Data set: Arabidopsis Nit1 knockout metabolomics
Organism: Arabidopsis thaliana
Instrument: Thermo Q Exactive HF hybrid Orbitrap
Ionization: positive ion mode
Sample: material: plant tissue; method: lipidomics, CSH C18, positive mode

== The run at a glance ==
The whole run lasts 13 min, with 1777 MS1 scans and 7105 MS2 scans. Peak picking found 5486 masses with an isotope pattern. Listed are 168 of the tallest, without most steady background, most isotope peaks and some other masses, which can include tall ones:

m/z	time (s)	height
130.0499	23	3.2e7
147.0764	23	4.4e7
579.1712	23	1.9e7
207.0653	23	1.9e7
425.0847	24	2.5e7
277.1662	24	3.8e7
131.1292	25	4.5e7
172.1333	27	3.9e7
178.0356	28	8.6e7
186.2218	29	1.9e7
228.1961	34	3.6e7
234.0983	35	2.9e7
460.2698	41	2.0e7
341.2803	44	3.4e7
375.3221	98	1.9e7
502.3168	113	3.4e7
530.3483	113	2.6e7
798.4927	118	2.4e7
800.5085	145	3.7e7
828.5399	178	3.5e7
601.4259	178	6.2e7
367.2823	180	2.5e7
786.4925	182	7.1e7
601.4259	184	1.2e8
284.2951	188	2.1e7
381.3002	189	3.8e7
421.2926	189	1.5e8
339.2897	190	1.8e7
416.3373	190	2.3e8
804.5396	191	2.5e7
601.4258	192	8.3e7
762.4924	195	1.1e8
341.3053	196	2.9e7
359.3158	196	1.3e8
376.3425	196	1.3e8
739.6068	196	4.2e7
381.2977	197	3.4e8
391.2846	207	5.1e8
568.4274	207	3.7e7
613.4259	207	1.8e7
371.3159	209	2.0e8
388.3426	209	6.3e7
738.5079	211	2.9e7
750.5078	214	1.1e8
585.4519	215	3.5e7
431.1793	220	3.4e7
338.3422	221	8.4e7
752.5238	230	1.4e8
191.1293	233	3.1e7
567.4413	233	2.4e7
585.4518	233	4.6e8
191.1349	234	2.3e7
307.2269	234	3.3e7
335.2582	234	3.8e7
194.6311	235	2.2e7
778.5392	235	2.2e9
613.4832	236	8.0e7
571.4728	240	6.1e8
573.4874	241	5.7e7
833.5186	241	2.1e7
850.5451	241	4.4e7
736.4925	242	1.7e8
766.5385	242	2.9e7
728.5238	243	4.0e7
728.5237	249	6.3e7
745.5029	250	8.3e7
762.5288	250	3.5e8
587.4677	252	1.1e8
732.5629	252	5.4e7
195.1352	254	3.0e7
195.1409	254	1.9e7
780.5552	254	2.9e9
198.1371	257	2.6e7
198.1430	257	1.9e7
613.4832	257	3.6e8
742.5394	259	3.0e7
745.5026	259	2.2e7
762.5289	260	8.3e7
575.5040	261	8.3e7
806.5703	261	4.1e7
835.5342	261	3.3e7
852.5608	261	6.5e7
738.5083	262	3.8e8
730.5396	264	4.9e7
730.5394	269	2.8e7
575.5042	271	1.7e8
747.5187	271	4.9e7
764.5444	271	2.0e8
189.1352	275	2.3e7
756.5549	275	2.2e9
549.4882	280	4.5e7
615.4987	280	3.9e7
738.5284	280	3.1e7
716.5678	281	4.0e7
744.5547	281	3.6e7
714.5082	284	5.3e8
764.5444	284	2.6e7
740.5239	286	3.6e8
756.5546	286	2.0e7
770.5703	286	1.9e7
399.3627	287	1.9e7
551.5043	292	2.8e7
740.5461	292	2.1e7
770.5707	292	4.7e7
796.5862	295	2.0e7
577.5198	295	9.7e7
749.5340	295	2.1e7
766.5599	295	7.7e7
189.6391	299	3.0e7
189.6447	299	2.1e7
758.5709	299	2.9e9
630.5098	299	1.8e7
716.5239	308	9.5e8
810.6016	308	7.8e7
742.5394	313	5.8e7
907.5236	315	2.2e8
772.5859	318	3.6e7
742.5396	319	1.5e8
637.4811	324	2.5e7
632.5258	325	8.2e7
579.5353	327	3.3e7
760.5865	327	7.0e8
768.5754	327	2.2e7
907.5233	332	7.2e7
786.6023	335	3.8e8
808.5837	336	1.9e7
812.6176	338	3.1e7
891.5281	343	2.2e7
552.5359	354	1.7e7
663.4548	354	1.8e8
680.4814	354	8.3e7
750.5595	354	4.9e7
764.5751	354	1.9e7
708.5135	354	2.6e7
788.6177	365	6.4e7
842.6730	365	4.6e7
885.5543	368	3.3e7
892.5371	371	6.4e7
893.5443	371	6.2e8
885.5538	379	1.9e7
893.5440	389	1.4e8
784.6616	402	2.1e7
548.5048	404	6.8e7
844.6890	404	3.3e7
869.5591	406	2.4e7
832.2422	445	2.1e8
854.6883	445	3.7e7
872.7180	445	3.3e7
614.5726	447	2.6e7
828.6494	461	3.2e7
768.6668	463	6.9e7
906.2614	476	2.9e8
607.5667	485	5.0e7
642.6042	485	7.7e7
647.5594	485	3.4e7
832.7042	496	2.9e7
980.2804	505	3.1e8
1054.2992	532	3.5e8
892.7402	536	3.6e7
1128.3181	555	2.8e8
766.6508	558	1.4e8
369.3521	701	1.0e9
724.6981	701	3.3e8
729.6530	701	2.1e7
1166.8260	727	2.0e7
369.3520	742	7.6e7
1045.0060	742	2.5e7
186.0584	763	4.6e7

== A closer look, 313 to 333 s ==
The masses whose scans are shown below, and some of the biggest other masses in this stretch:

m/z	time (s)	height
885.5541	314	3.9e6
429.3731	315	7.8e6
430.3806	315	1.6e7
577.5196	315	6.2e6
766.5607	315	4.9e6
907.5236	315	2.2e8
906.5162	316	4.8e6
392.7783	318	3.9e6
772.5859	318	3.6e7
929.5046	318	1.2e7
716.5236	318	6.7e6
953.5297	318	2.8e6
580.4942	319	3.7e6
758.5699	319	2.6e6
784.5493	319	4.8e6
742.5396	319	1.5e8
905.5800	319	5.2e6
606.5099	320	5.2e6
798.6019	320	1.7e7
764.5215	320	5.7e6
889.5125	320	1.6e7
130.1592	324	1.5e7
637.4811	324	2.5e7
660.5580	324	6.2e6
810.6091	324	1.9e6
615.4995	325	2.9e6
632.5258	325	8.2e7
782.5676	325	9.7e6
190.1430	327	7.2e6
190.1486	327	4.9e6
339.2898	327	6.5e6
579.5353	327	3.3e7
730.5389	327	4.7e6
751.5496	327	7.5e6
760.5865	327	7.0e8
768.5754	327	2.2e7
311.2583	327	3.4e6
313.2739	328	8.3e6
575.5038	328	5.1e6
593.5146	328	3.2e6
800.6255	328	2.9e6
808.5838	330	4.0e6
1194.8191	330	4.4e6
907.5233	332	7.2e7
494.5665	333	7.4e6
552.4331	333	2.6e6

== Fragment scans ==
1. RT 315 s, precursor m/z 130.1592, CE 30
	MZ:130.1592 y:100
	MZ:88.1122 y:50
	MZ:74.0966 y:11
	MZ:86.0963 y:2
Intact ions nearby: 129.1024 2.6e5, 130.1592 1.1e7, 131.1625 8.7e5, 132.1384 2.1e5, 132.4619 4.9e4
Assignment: Composition C8H20N+; not identified further.

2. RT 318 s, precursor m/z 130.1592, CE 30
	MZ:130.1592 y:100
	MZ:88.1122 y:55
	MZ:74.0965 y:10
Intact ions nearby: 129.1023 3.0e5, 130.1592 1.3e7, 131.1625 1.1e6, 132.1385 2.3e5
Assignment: Composition C8H20N+; not identified further. Likely class: Organonitrogen compounds.

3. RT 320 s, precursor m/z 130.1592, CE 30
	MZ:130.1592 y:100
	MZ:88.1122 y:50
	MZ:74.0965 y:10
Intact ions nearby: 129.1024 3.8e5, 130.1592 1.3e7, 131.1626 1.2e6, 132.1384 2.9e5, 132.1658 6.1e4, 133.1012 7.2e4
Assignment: Fragments: 88.1122 C5H14N+, 74.0965 C4H12N+. Composition C8H20N+; not identified further. Likely class: Organonitrogen compounds.

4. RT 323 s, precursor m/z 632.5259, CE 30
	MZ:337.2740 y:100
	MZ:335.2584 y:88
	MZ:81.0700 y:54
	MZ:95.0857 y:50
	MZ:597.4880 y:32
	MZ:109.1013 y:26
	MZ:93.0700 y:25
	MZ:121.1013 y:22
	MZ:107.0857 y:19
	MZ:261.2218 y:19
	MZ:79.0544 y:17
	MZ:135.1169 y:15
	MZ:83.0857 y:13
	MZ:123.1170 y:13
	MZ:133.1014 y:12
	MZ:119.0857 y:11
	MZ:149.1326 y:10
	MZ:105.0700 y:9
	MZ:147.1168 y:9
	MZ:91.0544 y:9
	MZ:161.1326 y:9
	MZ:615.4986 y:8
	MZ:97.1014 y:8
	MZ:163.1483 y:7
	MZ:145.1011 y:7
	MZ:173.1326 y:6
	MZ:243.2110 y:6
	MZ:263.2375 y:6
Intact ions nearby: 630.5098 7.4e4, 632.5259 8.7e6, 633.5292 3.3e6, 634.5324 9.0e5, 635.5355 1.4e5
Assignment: The fragments point to diacylglycerol: DG 18:2_18:3, C39H66O5, [M+NH4]+.

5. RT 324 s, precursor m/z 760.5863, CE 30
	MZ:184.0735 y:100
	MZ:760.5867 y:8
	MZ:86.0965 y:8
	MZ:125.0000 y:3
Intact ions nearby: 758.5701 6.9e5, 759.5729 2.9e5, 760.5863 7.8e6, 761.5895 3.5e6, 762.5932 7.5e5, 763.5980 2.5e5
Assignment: Ion C42H83NO8P+, likely [M+H]+ of C42H82NO8P; structure open. Likely class: Glycerophospholipids.

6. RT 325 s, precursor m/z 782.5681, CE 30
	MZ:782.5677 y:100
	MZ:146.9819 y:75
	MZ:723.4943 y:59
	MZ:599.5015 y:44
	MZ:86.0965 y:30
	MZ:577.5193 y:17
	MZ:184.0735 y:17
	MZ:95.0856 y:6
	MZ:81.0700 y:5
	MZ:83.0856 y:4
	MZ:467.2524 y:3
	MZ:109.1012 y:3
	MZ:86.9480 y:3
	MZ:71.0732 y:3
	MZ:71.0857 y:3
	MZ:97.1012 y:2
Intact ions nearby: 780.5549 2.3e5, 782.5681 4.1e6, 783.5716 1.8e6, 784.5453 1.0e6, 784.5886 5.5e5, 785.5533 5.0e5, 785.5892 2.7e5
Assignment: Likely the lipid PC 34:1 (C42H82NO8P, [M+Na]+).

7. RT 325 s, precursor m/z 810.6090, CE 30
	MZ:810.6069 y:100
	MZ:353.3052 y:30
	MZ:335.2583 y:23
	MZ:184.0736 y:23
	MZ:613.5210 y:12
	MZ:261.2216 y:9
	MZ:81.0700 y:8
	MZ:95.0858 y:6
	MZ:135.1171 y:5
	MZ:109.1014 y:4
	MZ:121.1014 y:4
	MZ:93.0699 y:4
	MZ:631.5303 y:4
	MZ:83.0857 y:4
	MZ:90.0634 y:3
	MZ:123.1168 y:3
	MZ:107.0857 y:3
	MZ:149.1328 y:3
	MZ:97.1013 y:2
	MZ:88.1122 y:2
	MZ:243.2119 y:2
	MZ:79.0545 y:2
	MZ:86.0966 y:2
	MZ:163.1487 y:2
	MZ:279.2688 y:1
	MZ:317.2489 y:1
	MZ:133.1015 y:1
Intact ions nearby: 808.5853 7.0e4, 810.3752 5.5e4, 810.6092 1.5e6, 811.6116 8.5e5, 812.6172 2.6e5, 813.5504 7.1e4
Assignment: Assigned ions: 353.3052 C22H41O3+, 335.2583 C21H35O3+. Lipid: MGDG 18:3_19:1 (C46H80O10, [M+NH4]+).

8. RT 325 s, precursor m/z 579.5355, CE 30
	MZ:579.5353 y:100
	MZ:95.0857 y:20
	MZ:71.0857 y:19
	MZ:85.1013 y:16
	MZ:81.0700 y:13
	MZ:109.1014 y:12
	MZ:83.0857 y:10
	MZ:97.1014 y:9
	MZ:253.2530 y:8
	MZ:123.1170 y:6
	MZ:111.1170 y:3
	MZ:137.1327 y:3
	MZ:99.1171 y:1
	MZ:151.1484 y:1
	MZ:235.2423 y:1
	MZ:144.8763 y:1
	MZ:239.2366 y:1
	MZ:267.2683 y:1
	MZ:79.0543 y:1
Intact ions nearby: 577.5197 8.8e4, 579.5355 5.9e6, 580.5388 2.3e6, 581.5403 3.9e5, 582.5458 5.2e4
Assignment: Peaks explained: 109.1014 C8H13+, 95.0857 C7H11+, 85.1013 C6H13+, 83.0857 C6H11+, 81.0700 C6H9+, 71.0857 C5H11+. Composition C37H71O4+; not identified further. Likely class: Glycerolipids.

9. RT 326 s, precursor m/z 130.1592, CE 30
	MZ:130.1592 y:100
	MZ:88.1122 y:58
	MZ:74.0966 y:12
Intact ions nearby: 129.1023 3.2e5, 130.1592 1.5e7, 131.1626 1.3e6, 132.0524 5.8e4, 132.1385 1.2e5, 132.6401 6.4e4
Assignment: Composition C8H20N+; not identified further. Likely class: Organonitrogen compounds.

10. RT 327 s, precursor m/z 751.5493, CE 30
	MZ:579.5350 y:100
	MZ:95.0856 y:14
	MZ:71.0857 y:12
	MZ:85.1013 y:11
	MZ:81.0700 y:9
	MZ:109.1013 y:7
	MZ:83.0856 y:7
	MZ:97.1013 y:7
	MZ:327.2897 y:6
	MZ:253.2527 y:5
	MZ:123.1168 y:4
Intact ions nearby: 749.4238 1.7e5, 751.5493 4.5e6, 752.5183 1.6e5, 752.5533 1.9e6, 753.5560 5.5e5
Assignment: Ion formula probably C40H80O10P+.

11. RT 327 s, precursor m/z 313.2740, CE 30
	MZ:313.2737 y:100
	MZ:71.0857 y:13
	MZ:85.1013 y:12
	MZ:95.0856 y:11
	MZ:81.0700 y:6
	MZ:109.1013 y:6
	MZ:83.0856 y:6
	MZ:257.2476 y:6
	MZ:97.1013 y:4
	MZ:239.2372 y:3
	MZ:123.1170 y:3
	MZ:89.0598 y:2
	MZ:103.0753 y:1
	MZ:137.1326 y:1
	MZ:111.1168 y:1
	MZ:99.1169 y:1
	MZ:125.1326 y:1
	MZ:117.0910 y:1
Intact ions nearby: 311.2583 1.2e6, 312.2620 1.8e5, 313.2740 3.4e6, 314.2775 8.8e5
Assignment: Assigned ions: 85.1013 C6H13+, 71.0857 C5H11+. Composition C19H37O3+; not identified further. Likely class: Glycerolipids. May be an in-source fragment.

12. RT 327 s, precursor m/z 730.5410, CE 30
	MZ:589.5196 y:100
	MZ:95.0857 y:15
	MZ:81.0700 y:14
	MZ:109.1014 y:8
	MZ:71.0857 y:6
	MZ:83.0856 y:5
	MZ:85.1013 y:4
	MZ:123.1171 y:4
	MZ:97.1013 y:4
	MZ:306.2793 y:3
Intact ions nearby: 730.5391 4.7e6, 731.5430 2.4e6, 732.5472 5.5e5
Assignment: Assigned product ions: 589.5196 C38H69O4+, 95.0857 C7H11+. Level 3: PE 35:2 | C40H76NO8P | [M+H]+.

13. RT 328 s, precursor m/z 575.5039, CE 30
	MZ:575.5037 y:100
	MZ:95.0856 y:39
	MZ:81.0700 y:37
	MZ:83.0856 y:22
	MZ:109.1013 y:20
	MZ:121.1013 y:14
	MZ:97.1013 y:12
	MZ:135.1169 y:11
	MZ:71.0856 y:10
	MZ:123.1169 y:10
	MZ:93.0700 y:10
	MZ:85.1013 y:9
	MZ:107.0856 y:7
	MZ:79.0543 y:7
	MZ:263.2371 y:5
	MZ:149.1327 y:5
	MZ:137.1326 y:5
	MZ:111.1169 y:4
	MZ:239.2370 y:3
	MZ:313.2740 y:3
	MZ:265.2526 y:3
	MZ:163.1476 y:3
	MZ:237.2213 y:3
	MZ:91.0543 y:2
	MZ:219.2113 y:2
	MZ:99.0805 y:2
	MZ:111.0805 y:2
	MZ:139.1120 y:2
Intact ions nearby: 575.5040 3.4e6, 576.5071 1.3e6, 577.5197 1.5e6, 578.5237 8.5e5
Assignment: Fragment formulas: 121.1013 C9H13+, 109.1013 C8H13+, 97.1013 C7H13+, 95.0856 C7H11+, 83.0856 C6H11+, 81.0700 C6H9+. Composition C37H67O4+; not identified further. Likely class: Glycerolipids.

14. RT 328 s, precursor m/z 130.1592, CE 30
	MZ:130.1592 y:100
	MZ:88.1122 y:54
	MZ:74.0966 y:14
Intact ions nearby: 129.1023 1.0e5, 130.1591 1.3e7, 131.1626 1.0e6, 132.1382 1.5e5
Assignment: Composition C8H20N+; not identified further. Likely class: Organonitrogen compounds.

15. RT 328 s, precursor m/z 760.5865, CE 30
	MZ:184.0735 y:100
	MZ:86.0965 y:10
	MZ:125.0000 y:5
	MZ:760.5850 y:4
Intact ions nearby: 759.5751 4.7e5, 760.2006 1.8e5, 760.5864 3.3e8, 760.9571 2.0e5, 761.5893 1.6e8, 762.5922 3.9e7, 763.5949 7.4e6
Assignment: Assigned product ions: 184.0735 C5H15NO4P+, 125.0000 C2H6O4P+, 86.0965 C5H12N+. Ion C42H83NO8P+, likely [M+H]+ of C42H82NO8P; structure open.

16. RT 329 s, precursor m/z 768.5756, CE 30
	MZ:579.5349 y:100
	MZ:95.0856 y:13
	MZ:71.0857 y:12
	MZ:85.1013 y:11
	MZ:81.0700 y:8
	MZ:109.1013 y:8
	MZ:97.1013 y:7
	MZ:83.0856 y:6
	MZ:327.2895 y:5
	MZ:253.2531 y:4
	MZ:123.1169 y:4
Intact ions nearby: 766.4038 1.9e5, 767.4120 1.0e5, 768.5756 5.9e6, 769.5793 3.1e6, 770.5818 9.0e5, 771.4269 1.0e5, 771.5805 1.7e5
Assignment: PG 34:0, C40H79O10P, [M+NH4]+; phosphatidylglycerol (or its isomer BMP) by its class-specific fragments. Sum composition; the individual chains are not resolved.

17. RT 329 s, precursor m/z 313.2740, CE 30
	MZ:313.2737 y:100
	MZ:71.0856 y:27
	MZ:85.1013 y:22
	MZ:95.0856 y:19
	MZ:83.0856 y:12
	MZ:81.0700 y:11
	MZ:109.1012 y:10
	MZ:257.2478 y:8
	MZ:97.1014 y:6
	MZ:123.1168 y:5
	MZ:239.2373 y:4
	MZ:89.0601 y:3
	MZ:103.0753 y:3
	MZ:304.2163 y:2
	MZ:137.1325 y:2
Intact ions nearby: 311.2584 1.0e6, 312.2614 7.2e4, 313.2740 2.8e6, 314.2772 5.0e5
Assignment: Composition C19H37O3+; not identified further. Likely class: Glycerolipids. May be an in-source fragment.

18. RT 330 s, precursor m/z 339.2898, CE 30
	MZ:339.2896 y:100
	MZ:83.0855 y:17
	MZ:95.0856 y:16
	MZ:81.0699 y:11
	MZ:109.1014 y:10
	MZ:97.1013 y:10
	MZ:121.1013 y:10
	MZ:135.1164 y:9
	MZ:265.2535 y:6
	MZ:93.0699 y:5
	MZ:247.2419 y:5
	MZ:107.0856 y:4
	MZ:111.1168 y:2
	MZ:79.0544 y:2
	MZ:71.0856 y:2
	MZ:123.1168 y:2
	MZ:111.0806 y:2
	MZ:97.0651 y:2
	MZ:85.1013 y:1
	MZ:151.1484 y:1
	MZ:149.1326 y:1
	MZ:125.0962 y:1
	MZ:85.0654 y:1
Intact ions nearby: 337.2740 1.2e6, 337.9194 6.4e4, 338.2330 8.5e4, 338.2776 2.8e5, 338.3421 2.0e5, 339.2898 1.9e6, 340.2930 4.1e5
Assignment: Composition C21H39O3+; not identified further.

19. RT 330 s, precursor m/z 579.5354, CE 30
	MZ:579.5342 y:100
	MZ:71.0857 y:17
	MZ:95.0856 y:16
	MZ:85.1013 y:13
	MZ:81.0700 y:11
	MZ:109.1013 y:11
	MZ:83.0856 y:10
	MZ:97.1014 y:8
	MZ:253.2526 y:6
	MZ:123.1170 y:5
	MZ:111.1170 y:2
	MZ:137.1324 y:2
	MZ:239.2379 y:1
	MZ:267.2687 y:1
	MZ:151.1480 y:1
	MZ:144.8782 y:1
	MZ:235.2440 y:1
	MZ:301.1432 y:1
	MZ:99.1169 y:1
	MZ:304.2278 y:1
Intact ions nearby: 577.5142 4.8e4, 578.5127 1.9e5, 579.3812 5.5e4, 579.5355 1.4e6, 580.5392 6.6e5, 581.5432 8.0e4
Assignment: Elutes with scan 16, whose fragments include this mass, so it may be a piece formed before the scan. Going by this scan only: Peaks explained: 95.0856 C7H11+, 85.1013 C6H13+, 71.0857 C5H11+. Composition C37H71O4+; not identified further. Likely class: Glycerolipids.

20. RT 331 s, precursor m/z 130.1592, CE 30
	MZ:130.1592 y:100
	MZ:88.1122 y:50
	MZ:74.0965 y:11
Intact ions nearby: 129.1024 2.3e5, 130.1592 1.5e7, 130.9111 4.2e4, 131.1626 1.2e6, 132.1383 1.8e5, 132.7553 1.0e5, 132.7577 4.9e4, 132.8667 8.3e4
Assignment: Assigned product ions: 88.1122 C5H14N+, 74.0965 C4H12N+. Composition C8H20N+; not identified further. Likely class: Organonitrogen compounds.

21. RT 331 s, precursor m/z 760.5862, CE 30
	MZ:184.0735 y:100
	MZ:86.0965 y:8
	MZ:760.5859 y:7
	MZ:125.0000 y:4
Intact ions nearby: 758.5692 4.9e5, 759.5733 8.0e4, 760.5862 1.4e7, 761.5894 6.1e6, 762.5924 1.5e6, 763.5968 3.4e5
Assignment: Ion C42H83NO8P+, likely [M+H]+ of C42H82NO8P; structure open. Likely class: Glycerophospholipids.

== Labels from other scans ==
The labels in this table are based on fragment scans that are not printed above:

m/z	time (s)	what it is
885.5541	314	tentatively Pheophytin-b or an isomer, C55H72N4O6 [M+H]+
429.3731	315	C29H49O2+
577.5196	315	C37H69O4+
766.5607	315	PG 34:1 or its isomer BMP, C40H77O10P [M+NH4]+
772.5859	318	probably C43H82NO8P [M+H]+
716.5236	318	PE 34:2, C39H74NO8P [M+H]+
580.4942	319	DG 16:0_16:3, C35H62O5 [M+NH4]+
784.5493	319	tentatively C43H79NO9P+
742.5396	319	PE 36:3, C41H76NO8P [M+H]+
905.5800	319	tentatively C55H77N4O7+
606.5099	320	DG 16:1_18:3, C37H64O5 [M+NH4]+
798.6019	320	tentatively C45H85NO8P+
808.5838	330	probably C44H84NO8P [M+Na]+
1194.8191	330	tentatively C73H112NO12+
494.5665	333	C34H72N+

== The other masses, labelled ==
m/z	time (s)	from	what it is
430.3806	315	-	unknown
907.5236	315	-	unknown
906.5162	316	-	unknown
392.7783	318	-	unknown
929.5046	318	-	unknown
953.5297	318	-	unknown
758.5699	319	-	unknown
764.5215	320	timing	probably [M+Na]+ of the molecule that gives 742.5396 (PE 36:3)
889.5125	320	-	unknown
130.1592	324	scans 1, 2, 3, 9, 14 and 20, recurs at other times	C8H20N+ (perhaps background, or a peak's tail)
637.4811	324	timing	probably [M+Na]+ of the molecule that gives 632.5258 (DG 18:2_18:3)
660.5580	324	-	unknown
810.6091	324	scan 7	MGDG 18:3_19:1, C46H80O10 [M+NH4]+
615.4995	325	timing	probably [M+H]+ of the molecule that gives 632.5258 (DG 18:2_18:3)
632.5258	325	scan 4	DG 18:2_18:3, C39H66O5 [M+NH4]+
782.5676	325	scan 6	likely PC 34:1, C42H82NO8P [M+Na]+
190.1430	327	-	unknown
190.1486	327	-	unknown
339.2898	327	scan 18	C21H39O3+
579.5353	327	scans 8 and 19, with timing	C37H71O4+, probably an in-source fragment of the molecule that gives 768.5754 (PG 34:0 or its isomer BMP)
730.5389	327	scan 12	PE 35:2, C40H76NO8P [M+H]+
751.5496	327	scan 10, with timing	probably [M+H]+ of the molecule that gives 768.5754 (PG 34:0 or its isomer BMP)
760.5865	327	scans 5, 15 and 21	probably C42H82NO8P [M+H]+
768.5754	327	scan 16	PG 34:0 or its isomer BMP, C40H79O10P [M+NH4]+
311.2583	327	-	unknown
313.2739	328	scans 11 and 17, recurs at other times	C19H37O3+ (perhaps background, or a peak's tail)
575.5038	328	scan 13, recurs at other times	C37H67O4+ (perhaps background, or a peak's tail)
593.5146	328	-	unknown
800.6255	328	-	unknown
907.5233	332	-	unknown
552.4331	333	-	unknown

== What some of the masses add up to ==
- At 319 s, 2 masses probably come from one molecule, PE 36:3 (C41H76NO8P): 742.5396 [M+H]+ and 764.5215 [M+Na]+.
- At 325 s, 3 masses probably come from one molecule, DG 18:2_18:3 (C39H66O5): 632.5258 [M+NH4]+, 615.4995 [M+H]+ and 637.4811 [M+Na]+.
- At 327 s, 3 masses probably come from one molecule, PG 34:0 or its isomer BMP (C40H79O10P): 768.5754 [M+NH4]+, 751.5496 [M+H]+ and 579.5353 fragment.